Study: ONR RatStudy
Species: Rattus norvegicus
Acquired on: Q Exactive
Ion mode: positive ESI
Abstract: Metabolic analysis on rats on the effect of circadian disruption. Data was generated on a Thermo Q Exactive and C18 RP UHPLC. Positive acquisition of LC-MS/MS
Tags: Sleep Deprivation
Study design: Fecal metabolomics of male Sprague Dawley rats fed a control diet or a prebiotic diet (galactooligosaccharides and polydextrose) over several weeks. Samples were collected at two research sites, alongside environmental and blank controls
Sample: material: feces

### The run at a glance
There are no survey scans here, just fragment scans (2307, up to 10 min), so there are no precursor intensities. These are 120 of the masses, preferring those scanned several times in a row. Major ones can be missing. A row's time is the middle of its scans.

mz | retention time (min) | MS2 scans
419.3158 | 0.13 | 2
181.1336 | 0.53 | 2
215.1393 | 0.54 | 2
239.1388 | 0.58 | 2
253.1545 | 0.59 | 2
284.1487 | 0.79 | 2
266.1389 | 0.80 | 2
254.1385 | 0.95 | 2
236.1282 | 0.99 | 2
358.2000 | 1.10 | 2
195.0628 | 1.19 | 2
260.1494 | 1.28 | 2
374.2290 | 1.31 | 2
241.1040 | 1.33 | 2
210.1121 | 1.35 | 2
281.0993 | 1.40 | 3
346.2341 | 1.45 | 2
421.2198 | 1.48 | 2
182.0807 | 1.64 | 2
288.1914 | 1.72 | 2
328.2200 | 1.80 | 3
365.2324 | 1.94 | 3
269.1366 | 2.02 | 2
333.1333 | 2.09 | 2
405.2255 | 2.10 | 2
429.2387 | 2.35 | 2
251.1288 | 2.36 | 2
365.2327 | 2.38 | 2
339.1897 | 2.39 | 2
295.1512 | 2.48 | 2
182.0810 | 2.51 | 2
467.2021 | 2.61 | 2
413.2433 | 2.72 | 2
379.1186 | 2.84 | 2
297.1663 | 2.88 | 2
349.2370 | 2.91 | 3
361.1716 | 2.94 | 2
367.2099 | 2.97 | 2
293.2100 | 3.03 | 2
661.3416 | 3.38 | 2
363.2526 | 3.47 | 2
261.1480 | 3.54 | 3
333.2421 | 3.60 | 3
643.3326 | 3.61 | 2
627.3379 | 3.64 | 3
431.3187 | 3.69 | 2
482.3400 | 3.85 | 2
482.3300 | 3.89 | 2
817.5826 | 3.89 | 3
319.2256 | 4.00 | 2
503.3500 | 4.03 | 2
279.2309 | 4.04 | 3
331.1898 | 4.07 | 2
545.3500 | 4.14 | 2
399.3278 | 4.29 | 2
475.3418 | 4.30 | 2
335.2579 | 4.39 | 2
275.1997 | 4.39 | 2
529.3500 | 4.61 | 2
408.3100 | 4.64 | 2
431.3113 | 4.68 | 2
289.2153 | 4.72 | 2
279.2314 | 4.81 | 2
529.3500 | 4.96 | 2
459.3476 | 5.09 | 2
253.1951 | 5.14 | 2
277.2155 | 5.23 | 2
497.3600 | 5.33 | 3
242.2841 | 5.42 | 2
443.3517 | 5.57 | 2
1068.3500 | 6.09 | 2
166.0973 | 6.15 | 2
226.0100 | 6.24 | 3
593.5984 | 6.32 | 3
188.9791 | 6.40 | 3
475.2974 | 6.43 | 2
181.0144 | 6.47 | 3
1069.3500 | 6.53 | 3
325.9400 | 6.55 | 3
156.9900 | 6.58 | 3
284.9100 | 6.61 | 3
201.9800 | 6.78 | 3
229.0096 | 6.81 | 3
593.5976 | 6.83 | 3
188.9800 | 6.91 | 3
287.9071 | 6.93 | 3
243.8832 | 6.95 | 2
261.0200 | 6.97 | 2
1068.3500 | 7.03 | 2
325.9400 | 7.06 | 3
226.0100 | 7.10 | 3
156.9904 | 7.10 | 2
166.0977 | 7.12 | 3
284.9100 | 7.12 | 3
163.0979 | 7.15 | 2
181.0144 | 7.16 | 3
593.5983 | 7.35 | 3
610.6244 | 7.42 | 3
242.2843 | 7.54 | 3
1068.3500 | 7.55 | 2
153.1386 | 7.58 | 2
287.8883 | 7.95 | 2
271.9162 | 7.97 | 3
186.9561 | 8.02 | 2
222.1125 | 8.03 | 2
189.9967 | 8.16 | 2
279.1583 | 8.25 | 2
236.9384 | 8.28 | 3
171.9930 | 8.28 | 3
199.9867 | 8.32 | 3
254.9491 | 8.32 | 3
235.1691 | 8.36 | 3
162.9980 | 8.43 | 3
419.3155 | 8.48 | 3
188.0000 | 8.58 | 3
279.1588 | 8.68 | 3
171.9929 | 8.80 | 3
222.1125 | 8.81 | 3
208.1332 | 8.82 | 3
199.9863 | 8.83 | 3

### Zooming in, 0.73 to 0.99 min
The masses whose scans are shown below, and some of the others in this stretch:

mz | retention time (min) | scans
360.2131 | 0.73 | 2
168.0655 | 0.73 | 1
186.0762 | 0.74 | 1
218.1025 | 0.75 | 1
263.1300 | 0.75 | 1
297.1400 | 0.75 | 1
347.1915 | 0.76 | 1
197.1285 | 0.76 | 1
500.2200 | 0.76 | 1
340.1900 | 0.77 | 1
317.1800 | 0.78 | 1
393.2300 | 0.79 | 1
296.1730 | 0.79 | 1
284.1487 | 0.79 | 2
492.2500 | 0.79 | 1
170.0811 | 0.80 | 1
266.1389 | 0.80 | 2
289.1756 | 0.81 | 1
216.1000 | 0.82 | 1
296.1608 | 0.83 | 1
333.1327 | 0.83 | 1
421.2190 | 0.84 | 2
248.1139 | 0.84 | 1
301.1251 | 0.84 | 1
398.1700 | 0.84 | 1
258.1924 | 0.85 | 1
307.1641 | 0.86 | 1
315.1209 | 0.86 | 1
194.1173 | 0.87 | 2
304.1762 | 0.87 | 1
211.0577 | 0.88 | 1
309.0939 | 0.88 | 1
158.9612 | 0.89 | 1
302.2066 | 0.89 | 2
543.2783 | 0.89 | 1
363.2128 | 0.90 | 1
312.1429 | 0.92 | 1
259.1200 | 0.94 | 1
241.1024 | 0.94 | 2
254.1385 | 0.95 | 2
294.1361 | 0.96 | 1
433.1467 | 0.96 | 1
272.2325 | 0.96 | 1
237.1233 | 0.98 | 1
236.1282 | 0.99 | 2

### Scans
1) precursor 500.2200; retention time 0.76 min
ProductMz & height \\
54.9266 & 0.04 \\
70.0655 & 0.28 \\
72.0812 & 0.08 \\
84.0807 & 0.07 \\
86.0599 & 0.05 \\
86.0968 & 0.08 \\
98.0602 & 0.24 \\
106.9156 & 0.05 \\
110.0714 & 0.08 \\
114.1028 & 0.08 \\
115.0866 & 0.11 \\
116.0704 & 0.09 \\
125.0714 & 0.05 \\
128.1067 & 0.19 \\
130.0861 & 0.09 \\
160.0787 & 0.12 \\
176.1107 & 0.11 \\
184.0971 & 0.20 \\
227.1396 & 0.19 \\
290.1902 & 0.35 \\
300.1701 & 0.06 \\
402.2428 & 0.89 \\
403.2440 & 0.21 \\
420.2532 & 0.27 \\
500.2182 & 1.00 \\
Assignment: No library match. Formula: undetermined. Neutral losses: HPO3 to 420.2532, H3PO4 to 402.2428. Fragments with one fitting formula: 116.0704 C5H10NO2+, 115.0866 C5H11N2O+, 86.0968 C5H12N+, 86.0599 C4H8NO+, 84.0807 C5H10N+, 72.0812 C4H10N+, 70.0655 C4H8N+. Commonly read as 70.0655 (proline immonium), though other structures fit.

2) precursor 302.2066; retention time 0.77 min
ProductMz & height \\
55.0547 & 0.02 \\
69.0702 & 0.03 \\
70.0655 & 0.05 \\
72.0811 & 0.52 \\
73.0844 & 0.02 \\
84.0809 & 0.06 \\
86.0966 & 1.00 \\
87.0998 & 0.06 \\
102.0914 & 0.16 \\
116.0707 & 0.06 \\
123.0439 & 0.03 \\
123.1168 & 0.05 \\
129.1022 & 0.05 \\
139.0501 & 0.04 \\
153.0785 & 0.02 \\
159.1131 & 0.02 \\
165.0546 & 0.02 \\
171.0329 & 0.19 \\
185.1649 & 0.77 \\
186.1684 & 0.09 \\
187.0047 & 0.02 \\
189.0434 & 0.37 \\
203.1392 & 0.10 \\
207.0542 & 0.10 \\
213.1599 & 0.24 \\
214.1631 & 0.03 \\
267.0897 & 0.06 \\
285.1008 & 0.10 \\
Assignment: Tentatively Ile-Val-Ala, CCC(C)C(N)C(=O)NC(C(=O)NC(C)C(=O)O)C(C)C or a related isomer (C14H27N3O4, [M+H]+). Confidence 0.50.
Ranked candidates for C14H27N3O4 [M+H]+:
  0.23 Ile-Val-Ala, CCC(C)C(N)C(=O)NC(C(=O)NC(C)C(=O)O)C(C)C
  0.04 Val-Ile-Ala, CCC(C)C(NC(=O)C(N)C(C)C)C(=O)NC(C)C(=O)O
  0.03 Leu-Val-Ala, CC(C)CC(N)C(=O)NC(C(=O)NC(C)C(=O)O)C(C)C
  0.70 something else
Annotated peaks:
  213.1599: C11H21N2O2+ loss of C3H7NO2
  203.1392: C9H19N2O3+ loss of C5H9NO
  185.1649: C10H21N2O+ loss of C4H7NO3
  129.1022: C6H13N2O+ loss of C8H15NO3
  123.1168: C9H15+ loss of C5H13N3O4
  116.0707: C5H10NO2+ loss of C9H18N2O2
  102.0914: C5H12NO+
  86.0966: C5H12N+
  84.0809: C5H10N+
  72.0811: C4H10N+
  70.0655: C4H8N+

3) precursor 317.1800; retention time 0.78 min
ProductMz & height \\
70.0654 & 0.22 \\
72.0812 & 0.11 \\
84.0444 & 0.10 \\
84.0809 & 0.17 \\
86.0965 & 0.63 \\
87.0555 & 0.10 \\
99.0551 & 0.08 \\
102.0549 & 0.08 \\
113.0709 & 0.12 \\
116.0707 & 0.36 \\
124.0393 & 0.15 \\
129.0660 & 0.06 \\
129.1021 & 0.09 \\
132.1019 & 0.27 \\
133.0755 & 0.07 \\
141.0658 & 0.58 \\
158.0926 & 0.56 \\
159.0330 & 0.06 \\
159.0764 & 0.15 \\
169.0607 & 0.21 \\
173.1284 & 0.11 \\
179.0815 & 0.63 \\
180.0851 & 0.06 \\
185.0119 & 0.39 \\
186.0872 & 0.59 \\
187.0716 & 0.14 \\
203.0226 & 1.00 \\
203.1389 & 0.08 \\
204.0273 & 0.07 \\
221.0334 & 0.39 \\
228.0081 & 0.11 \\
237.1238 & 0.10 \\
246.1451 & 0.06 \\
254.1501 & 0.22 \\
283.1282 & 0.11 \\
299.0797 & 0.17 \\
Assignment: Likely formula C13H24N4O5 ([M+H]+, ion C13H25N4O5+). Confidence 0.90.
Annotated peaks:
  254.1501: C12H20N3O3+ loss of CH5NO2
  246.1451: C10H20N3O4+ loss of C3H5NO
  237.1238: C12H17N2O3+
  203.1389: C9H19N2O3+ loss of C4H6N2O2
  187.0716: C7H11N2O4+ loss of C6H14N2O
  186.0872: C7H12N3O3+ loss of C6H13NO2
  173.1284: C8H17N2O2+ loss of C5H8N2O3
  169.0607: C7H9N2O3+ loss of C6H16N2O2
  159.0764: C6H11N2O3+ loss of C7H14N2O2
  158.0926: C6H12N3O2+ loss of C7H13NO3
  141.0658: C6H9N2O2+ loss of C7H16N2O3
  133.0755: C8H9N2+
  132.1019: C6H14NO2+ loss of C7H11N3O3
  129.1021: C6H13N2O+ loss of C7H12N2O4
  129.0660: C5H9N2O2+ loss of C8H16N2O3
  124.0393: C6H6NO2+ loss of C7H19N3O3
  116.0707: C5H10NO2+
  113.0709: C5H9N2O+
  102.0549: C4H8NO2+
  99.0551: C4H7N2O+
  87.0555: C3H7N2O+
  86.0965: C5H12N+
  84.0809: C5H10N+
  84.0444: C4H6NO+
  72.0812: C4H10N+
  70.0654: C4H8N+

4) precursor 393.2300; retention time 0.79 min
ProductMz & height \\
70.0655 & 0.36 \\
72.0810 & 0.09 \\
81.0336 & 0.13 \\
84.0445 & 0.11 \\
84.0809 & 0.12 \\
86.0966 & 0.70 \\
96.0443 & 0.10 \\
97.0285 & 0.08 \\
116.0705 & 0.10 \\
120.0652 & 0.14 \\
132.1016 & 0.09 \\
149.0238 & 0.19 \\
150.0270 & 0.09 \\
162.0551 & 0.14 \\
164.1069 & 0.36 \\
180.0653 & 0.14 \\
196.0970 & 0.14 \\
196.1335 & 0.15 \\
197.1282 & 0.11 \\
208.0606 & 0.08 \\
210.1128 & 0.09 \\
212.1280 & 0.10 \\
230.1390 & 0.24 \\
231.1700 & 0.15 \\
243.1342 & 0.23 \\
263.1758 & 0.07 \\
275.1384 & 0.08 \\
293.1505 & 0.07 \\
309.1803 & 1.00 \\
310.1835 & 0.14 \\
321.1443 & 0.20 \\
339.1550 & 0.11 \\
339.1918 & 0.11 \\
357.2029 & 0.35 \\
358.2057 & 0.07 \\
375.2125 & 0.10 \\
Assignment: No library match. Formula: undetermined. Fragments with one fitting formula: 120.0652 C4H10NO3+, 116.0705 C5H10NO2+, 86.0966 C5H12N+, 84.0809 C5H10N+, 84.0445 C4H6NO+, 72.0810 C4H10N+, 70.0655 C4H8N+. Commonly read as 86.0966 (leucine or isoleucine immonium), 70.0655 (proline immonium), though other structures fit.

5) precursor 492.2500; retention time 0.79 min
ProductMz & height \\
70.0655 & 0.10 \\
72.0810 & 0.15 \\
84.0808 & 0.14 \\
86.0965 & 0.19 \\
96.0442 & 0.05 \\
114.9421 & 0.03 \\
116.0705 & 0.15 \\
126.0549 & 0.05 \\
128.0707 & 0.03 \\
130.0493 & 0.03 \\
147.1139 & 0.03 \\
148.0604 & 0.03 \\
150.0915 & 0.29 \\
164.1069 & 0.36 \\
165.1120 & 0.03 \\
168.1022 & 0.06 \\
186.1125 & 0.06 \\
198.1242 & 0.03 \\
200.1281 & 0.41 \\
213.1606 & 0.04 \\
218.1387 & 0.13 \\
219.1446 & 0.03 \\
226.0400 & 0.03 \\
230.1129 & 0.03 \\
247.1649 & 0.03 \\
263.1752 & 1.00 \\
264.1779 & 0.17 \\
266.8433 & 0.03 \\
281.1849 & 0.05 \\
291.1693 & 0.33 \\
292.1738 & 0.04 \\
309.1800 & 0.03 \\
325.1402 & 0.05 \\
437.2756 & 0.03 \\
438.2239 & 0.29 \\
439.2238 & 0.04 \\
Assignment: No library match. Formula: undetermined. Fragments with one fitting formula: 116.0705 C5H10NO2+, 86.0965 C5H12N+, 84.0808 C5H10N+, 72.0810 C4H10N+, 70.0655 C4H8N+. Commonly read as 86.0965 (leucine or isoleucine immonium), though other structures fit.

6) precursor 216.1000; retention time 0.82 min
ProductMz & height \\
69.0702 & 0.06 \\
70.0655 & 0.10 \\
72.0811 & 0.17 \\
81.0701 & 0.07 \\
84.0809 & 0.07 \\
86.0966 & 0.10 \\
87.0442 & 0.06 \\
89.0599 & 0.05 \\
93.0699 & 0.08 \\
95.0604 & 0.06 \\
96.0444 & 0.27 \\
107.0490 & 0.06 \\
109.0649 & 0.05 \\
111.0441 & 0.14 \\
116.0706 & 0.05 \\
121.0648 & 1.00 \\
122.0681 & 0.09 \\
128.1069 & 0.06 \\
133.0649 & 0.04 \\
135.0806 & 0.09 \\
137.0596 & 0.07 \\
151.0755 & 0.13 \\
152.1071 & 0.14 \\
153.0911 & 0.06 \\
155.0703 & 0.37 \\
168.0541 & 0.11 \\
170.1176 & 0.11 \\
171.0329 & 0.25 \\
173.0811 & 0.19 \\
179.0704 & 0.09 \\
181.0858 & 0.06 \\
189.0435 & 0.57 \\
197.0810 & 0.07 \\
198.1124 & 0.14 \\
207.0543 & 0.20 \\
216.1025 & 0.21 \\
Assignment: Likely formula C11H15NO2 ([M+Na]+, ion C11H15NNaO2+). Another ion of the same compound would help confirm this. Confidence 0.77.
Annotated peaks:
  173.0811: C9H12NNaO+•
  155.0703: C9H10NNa+•
  153.0911: C9H13O2+ loss of C2H2NNa
  152.1071: C9H14NO+ loss of C2HNaO
  151.0755: C9H11O2+ loss of C2H4NNa
  137.0596: C8H9O2+ loss of C3H6NNa
  135.0806: C9H11O+ loss of C2H4NNaO
  133.0649: C9H9O+ loss of C2H6NNaO
  128.1069: C7H14NO+ loss of C4HNaO
  121.0648: C8H9O+ loss of C3H6NNaO
  116.0706: C5H10NO2+ loss of C6H5Na
  111.0441: C6H7O2+ loss of C5H8NNa
  109.0649: C7H9O+ loss of C4H6NNaO
  107.0490: C7H7O+ loss of C4H8NNaO
  96.0444: C5H6NO+ loss of C6H9NaO
  93.0699: C7H9+ loss of C4H6NNaO2
  87.0442: C4H7O2+ loss of C7H8NNa
  86.0966: C5H12N+ loss of C6H3NaO2
  84.0809: C5H10N+ loss of C6H5NaO2
  81.0701: C6H9+ loss of C5H6NNaO2
  72.0811: C4H10N+ loss of C7H5NaO2
  70.0655: C4H8N+ loss of C7H7NaO2
  69.0702: C5H9+ loss of C6H6NNaO2

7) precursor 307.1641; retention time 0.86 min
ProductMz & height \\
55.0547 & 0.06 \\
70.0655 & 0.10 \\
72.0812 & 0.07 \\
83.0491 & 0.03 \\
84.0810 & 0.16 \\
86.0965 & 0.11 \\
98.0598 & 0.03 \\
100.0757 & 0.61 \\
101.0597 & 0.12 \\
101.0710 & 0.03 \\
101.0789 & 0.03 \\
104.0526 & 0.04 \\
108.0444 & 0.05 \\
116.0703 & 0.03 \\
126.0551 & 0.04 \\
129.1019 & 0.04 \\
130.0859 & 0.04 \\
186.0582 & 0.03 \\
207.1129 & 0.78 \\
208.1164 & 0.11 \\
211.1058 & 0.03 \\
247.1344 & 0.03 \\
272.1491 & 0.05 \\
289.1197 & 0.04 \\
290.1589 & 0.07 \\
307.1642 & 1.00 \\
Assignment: Best ion formula, uncertain: C16H23N2O4+. The call may need more than this one scan. Confidence 0.61.
Annotated peaks:
  307.1642: precursor
  207.1129: C11H15N2O2+ loss of C5H8O2
  130.0859: C6H12NO2+ loss of C10H11NO2
  129.1019: C6H13N2O+ loss of C10H10O3
  126.0551: C6H8NO2+ loss of C10H15NO2
  108.0444: C6H6NO+ loss of C10H17NO3
  101.0597: C5H9O2+
  100.0757: C5H10NO+
  86.0965: C5H12N+
  84.0810: C5H10N+
  72.0812: C4H10N+
  70.0655: C4H8N+
  55.0547: C4H7+

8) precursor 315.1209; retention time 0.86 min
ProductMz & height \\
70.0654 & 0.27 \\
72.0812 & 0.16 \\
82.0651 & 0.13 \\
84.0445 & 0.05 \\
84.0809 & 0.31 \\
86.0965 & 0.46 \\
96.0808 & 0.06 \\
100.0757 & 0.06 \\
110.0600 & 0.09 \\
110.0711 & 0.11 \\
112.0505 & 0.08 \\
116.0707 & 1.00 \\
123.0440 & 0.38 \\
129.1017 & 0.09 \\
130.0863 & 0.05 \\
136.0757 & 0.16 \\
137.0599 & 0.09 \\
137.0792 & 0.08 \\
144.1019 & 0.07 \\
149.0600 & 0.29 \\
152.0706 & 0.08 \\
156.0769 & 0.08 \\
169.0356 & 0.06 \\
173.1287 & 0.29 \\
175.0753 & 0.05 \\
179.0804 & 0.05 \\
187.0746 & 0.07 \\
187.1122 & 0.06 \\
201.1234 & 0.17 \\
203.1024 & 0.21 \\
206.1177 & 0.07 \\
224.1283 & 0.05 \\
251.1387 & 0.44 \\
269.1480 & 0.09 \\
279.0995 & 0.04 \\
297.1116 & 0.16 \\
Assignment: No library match. Formula candidates: C13H19N2O7+ 0.12. Neutral losses: H2O to 297.1116. Fragments with one fitting formula: 116.0707 C5H10NO2+, 96.0808 C6H10N+, 86.0965 C5H12N+, 84.0809 C5H10N+, 84.0445 C4H6NO+, 82.0651 C5H8N+, 72.0812 C4H10N+, 70.0654 C4H8N+. Commonly read as 86.0965 (leucine or isoleucine immonium), 84.0809 (lysine or pipecolate immonium), 70.0654 (proline immonium), though other structures fit.

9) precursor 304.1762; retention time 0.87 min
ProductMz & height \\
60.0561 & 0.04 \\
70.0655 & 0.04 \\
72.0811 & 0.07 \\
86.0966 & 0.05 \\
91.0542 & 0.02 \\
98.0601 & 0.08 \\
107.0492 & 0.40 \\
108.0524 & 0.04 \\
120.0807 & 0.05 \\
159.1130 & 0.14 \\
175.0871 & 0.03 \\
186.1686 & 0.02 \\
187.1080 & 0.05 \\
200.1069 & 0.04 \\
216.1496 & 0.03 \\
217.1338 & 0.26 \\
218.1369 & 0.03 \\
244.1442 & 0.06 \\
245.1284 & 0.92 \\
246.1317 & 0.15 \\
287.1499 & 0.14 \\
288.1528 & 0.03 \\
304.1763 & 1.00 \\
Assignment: [M+H]+ of C15H21N5O2; probably N=C(N)NCCCC1NC(=O)C(Cc2ccccc2)NC1=O or a near isomer. Confidence 0.74.
Annotated peaks:
  304.1763: precursor
  287.1499: C15H19N4O2+ loss of NH3
  245.1284: C14H17N2O2+ loss of CH5N3
  244.1442: C14H18N3O+ loss of CH4N2O
  217.1338: C13H17N2O+ loss of C2H5N3O
  159.1130: C7H15N2O2+ loss of C8H7N3
  120.0807: C8H10N+ loss of C7H12N4O2
  107.0492: C7H7O+ loss of C8H15N5O
  98.0601: C5H8NO+
  86.0966: C5H12N+
  72.0811: C4H10N+
  70.0655: C4H8N+

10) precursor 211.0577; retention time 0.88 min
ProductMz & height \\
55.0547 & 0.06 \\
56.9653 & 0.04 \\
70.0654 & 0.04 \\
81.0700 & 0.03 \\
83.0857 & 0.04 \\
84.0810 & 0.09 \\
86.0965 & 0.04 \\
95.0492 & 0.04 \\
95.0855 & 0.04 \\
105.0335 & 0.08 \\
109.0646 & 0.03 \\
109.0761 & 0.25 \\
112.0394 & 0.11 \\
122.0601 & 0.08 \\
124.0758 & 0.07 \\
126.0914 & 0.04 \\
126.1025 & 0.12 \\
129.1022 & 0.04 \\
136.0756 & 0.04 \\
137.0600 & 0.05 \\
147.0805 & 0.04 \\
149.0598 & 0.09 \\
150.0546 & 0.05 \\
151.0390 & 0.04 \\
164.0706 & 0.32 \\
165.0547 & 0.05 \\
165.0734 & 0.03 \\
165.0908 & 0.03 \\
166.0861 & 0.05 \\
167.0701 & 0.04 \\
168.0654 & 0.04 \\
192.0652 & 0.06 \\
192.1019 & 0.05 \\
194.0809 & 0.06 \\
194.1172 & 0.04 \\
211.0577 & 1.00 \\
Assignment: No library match. Formula: undetermined. Fragments with one fitting formula: 83.0857 C6H11+, 81.0700 C6H9+, 55.0547 C4H7+.

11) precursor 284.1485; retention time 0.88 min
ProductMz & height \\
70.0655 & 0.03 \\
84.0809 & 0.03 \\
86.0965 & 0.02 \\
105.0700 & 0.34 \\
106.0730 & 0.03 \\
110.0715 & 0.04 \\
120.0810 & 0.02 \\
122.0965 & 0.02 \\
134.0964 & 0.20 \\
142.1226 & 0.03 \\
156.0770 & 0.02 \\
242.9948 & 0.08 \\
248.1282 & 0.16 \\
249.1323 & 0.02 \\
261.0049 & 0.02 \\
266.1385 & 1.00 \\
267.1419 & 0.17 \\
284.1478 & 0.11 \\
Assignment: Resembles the [M+H]+ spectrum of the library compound (OCC(O)C(O)C(O)C(CO)NCCc1ccccc1, m/z 286.1649); the precursor differs by -H2. 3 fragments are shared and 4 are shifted. Ion C14H22NO5+, neutral C14H21NO5. Treat the relationship as a lead only.
Annotated peaks:
  284.1478: precursor
  266.1385: C14H20NO4+ loss of H2O
  248.1282: C14H18NO3+ loss of 2 H2O
  134.0964: C9H12N+ loss of C5H10O5
  122.0965: C8H12N+ loss of C6H10O5
  120.0810: C8H10N+ loss of C6H12O5
  105.0700: C8H9+ loss of C6H13NO5

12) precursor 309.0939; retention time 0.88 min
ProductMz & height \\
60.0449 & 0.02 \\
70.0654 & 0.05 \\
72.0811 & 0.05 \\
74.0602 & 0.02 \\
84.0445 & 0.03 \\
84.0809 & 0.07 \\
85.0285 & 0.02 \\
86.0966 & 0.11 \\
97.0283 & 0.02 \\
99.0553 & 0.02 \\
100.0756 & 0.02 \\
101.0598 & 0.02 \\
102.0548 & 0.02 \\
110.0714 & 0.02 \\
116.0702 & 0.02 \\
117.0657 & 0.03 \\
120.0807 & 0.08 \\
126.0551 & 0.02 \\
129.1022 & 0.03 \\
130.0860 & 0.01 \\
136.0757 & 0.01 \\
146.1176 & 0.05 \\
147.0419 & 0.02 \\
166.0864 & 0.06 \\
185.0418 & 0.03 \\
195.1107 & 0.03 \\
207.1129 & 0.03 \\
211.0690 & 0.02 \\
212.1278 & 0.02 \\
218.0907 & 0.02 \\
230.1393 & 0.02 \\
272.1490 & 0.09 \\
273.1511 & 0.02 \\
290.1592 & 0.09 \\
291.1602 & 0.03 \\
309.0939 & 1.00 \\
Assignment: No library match. Formula: undetermined. Neutral losses: C6H10O5 to 147.0419. Fragments with one fitting formula: 120.0807 C8H10N+, 116.0702 C5H10NO2+, 102.0548 C4H8NO2+, 99.0553 C4H7N2O+, 86.0966 C5H12N+, 85.0285 C4H5O2+, 84.0809 C5H10N+, 84.0445 C4H6NO+, 74.0602 C3H8NO+, 72.0811 C4H10N+, 70.0654 C4H8N+, 60.0449 C2H6NO+. Commonly read as 120.0807 (phenylalanine immonium), 86.0966 (leucine or isoleucine immonium), 84.0809 (lysine or pipecolate immonium), though other structures fit.

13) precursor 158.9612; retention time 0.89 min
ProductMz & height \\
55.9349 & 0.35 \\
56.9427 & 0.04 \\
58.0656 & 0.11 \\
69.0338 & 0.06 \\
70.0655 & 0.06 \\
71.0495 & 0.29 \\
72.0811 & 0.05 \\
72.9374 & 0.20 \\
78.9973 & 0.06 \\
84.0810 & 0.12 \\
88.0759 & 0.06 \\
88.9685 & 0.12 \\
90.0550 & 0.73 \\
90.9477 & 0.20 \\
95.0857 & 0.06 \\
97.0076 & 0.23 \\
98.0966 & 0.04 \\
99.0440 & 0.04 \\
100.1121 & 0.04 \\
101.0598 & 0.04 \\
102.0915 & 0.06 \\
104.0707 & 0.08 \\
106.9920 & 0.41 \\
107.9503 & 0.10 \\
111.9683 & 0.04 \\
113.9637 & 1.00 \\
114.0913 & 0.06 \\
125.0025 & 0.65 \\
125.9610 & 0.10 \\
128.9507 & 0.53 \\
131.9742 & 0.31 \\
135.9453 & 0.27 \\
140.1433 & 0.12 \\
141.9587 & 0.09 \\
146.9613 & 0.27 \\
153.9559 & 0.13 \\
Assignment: Reads as iron adduct ion (FeC3H5NO3+). Confidence 0.96.

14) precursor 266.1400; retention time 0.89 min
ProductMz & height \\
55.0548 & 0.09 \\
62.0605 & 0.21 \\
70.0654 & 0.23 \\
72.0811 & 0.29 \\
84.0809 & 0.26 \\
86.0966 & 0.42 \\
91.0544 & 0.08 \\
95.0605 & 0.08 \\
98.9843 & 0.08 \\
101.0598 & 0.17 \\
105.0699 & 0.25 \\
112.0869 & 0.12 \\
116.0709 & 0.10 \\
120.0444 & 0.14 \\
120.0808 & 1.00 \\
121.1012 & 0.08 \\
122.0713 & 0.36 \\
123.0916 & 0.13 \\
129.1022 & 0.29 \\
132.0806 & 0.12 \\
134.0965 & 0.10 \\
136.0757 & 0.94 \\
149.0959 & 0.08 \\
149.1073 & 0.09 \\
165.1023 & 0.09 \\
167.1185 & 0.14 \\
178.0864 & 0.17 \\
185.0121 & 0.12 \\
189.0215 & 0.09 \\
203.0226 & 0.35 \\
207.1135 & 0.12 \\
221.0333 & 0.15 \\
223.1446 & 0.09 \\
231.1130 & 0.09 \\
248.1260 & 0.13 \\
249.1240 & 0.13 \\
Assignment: Best ion formula, uncertain: C14H20NO4+. The call may need more than this one scan. Confidence 0.68.
Annotated peaks:
  178.0864: C10H12NO2+ loss of C4H8O2
  149.0959: C10H13O+ loss of C4H7NO3
  136.0757: C8H10NO+ loss of C6H10O3
  134.0965: C9H12N+ loss of C5H8O4
  132.0806: C9H10N+ loss of C5H10O4
  122.0713: C8H10O+•
  120.0808: C8H10N+ loss of C6H10O4
  120.0444: C7H6NO+ loss of C7H14O3
  116.0709: C5H10NO2+ loss of C9H10O2
  105.0699: C8H9+ loss of C6H11NO4
  101.0598: C5H9O2+ loss of C9H11NO2
  91.0544: C7H7+ loss of C7H13NO4
  86.0966: C5H12N+ loss of C9H8O4
  84.0809: C5H10N+ loss of C9H10O4
  72.0811: C4H10N+ loss of C10H10O4
  70.0654: C4H8N+ loss of C10H12O4
  62.0605: C2H8NO+
  55.0548: C4H7+

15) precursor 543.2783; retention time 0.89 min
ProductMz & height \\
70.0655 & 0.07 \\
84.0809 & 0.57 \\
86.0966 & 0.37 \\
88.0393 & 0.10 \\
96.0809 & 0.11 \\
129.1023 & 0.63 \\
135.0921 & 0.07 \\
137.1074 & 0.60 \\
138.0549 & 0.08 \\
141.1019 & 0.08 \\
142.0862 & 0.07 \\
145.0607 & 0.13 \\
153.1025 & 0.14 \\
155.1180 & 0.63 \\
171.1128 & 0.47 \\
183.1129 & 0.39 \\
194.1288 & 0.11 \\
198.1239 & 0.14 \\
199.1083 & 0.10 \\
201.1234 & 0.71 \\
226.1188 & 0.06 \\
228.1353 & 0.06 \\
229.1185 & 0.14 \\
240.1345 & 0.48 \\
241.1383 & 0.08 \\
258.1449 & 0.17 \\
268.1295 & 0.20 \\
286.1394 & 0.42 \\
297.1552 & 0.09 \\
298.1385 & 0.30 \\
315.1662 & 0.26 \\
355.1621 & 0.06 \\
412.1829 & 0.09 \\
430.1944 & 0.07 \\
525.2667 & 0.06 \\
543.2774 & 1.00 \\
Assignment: Best ion formula, uncertain: C23H39N6O9+. The call may need more than this one scan. Confidence 0.56.
Annotated peaks:
  543.2774: precursor
  525.2667: C23H37N6O8+ loss of H2O
  412.1829: C17H26N5O7+ loss of C6H13NO2
  355.1621: C15H23N4O6+ loss of C8H16N2O3
  286.1394: C12H20N3O5+
  268.1295: C12H18N3O4+
  258.1449: C11H20N3O4+
  240.1345: C11H18N3O3+
  228.1353: C10H18N3O3+
  226.1188: C10H16N3O3+
  201.1234: C9H17N2O3+
  199.1083: C9H15N2O3+
  198.1239: C9H16N3O2+
  194.1288: C10H16N3O+
  183.1129: C9H15N2O2+
  171.1128: C8H15N2O2+
  155.1180: C8H15N2O+
  153.1025: C8H13N2O+
  145.0607: C5H9N2O3+
  142.0862: C7H12NO2+
  141.1019: C7H13N2O+
  138.0549: C7H8NO2+
  137.1074: C8H13N2+
  135.0921: C8H11N2+
  129.1023: C6H13N2O+
  96.0809: C6H10N+
  88.0393: C3H6NO2+
  86.0966: C5H12N+
  84.0809: C5H10N+
  70.0655: C4H8N+

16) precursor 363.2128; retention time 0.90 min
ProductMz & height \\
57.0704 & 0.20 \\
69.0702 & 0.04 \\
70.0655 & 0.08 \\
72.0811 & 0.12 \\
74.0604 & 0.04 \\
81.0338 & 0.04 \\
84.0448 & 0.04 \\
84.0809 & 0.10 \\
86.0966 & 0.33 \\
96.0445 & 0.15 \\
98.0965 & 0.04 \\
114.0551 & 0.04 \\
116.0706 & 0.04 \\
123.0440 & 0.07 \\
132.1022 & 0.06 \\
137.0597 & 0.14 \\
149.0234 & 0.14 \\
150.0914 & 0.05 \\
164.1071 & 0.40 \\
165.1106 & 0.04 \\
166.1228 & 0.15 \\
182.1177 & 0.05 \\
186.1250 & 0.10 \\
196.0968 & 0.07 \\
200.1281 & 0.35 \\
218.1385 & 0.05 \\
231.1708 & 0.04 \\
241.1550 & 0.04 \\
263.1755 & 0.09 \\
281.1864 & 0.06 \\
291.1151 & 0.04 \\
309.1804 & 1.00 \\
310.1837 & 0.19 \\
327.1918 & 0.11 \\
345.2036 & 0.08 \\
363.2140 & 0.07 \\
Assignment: Likely formula C16H30N2O7 ([M+H]+, ion C16H31N2O7+). Confidence 0.96.
Annotated peaks:
  363.2140: precursor
  345.2036: C16H29N2O6+ loss of H2O
  327.1918: C16H27N2O5+ loss of 2 H2O
  309.1804: C16H25N2O4+ loss of 3 H2O
  281.1864: C15H25N2O3+
  263.1755: C15H23N2O2+
  241.1550: C12H21N2O3+ loss of C4H10O4
  218.1385: C10H20NO4+ loss of C6H11NO3
  200.1281: C10H18NO3+ loss of C6H13NO4
  196.0968: C10H14NO3+
  182.1177: C10H16NO2+ loss of C6H15NO5
  166.1228: C10H16NO+ loss of C6H15NO6
  164.1071: C10H14NO+
  150.0914: C9H12NO+
  149.0234: C8H5O3+
  137.0597: C8H9O2+
  132.1022: C6H14NO2+
  123.0440: C7H7O2+
  116.0706: C5H10NO2+
  114.0551: C5H8NO2+
  98.0965: C6H12N+
  96.0445: C5H6NO+
  86.0966: C5H12N+
  84.0809: C5H10N+
  74.0604: C3H8NO+
  72.0811: C4H10N+
  70.0655: C4H8N+
  57.0704: C4H9+

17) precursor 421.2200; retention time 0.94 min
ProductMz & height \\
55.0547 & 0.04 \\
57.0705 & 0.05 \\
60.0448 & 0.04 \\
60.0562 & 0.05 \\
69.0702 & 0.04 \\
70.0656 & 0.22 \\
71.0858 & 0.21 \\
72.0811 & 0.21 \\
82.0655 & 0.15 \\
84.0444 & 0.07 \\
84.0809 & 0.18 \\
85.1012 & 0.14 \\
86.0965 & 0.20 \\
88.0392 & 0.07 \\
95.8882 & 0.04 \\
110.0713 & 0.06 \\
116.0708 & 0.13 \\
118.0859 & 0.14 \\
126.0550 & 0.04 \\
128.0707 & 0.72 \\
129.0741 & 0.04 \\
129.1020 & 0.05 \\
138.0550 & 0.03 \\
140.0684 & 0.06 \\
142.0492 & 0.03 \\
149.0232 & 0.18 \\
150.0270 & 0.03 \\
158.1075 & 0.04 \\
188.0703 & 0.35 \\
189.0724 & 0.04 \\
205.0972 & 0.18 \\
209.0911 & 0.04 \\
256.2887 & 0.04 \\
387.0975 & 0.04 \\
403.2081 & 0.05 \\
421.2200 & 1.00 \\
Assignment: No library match. Formula: undetermined. Fragments with one fitting formula: 118.0859 C5H12NO2+, 116.0708 C5H10NO2+, 88.0392 C3H6NO2+, 86.0965 C5H12N+, 85.1012 C6H13+, 84.0809 C5H10N+, 84.0444 C4H6NO+, 82.0655 C5H8N+, 72.0811 C4H10N+, 71.0858 C5H11+, 70.0656 C4H8N+, 69.0702 C5H9+, 60.0448 C2H6NO+, 57.0705 C4H9+, 55.0547 C4H7+. Commonly read as 86.0965 (leucine or isoleucine immonium), 84.0809 (lysine or pipecolate immonium), 70.0656 (proline immonium), though other structures fit.

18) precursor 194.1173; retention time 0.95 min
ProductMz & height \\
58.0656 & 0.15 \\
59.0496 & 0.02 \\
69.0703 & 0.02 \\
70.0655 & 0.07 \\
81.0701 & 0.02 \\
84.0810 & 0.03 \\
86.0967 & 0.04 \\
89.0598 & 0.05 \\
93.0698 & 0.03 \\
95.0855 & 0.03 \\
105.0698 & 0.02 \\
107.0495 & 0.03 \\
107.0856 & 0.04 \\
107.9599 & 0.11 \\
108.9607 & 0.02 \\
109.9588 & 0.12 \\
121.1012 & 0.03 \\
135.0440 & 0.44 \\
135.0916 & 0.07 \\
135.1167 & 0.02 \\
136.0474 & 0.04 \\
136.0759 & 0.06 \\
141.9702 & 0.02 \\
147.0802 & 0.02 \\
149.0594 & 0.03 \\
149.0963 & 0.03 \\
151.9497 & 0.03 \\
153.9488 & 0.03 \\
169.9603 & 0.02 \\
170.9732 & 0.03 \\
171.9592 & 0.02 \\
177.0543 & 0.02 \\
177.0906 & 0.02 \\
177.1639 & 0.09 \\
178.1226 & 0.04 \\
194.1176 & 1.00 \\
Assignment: Likely formula C11H15NO2 ([M+H]+, ion C11H16NO2+). Confidence 0.86.
Annotated peaks:
  194.1176: precursor
  177.0906: C11H13O2+ loss of NH3
  149.0963: C10H13O+ loss of CH3NO
  149.0594: C9H9O2+ loss of C2H7N
  136.0759: C8H10NO+ loss of C3H6O
  135.1167: C10H15+ loss of CHNO2
  135.0440: C8H7O2+ loss of C3H9N
  107.0856: C8H11+ loss of C3H5NO2
  107.0495: C7H7O+ loss of C4H9NO
  105.0698: C8H9+ loss of C3H7NO2
  95.0855: C7H11+ loss of C4H5NO2
  93.0698: C7H9+ loss of C4H7NO2
  86.0967: C5H12N+ loss of C6H4O2
  84.0810: C5H10N+ loss of C6H6O2
  70.0655: C4H8N+ loss of C7H8O2
  69.0703: C5H9+ loss of C6H7NO2
  59.0496: C3H7O+ loss of C8H9NO
  58.0656: C3H8N+ loss of C8H8O2

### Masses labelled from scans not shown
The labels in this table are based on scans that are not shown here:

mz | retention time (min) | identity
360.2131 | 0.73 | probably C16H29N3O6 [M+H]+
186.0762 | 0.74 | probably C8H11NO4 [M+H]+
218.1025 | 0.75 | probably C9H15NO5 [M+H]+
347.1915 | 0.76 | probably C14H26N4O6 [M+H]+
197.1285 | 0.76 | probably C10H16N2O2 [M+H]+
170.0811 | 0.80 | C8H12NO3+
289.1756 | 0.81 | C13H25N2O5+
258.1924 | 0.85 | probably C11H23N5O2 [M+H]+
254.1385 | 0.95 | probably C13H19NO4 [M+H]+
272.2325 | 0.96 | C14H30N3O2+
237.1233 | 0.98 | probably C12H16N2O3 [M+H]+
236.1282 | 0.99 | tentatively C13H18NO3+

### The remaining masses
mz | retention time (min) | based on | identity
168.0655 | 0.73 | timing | probably [M+H-H2O]+ of the molecule that gives 186.0762 (C8H11NO4)
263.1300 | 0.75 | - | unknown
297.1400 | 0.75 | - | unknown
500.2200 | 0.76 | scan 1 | unknown
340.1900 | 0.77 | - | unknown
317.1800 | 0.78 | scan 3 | probably C13H24N4O5 [M+H]+
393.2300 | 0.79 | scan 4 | unknown
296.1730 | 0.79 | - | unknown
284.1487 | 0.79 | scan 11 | probably C14H21NO5 [M+H]+
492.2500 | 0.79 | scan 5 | unknown
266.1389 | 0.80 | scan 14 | tentatively C14H20NO4+
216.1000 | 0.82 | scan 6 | probably C11H15NO2 [M+Na]+
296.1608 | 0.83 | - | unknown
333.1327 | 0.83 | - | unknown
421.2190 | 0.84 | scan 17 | unknown
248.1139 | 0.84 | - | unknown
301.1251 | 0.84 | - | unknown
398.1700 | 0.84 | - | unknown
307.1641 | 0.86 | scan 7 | tentatively C16H23N2O4+
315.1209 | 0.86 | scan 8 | unknown
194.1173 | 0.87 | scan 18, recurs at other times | probably C11H15NO2 [M+H]+ (perhaps background, or a peak's tail)
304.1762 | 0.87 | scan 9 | likely N=C(N)NCCCC1NC(=O)C(Cc2ccccc2)NC1=O or an isomer, C15H21N5O2 [M+H]+
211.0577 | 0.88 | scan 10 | unknown
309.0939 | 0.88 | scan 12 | unknown
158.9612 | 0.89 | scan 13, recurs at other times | probably an iron adduct ion (perhaps background, or a peak's tail)
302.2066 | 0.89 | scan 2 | tentatively Ile-Val-Ala or an isomer, C14H27N3O4 [M+H]+
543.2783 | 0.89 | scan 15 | tentatively C23H39N6O9+
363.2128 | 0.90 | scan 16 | probably C16H30N2O7 [M+H]+
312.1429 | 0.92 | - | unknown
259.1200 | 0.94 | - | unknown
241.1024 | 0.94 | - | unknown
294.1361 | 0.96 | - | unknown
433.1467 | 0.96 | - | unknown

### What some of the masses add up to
- At 0.74 min, 2 masses probably come from one molecule, C8H11NO4: 186.0762 [M+H]+ and 168.0655 [M+H-H2O]+.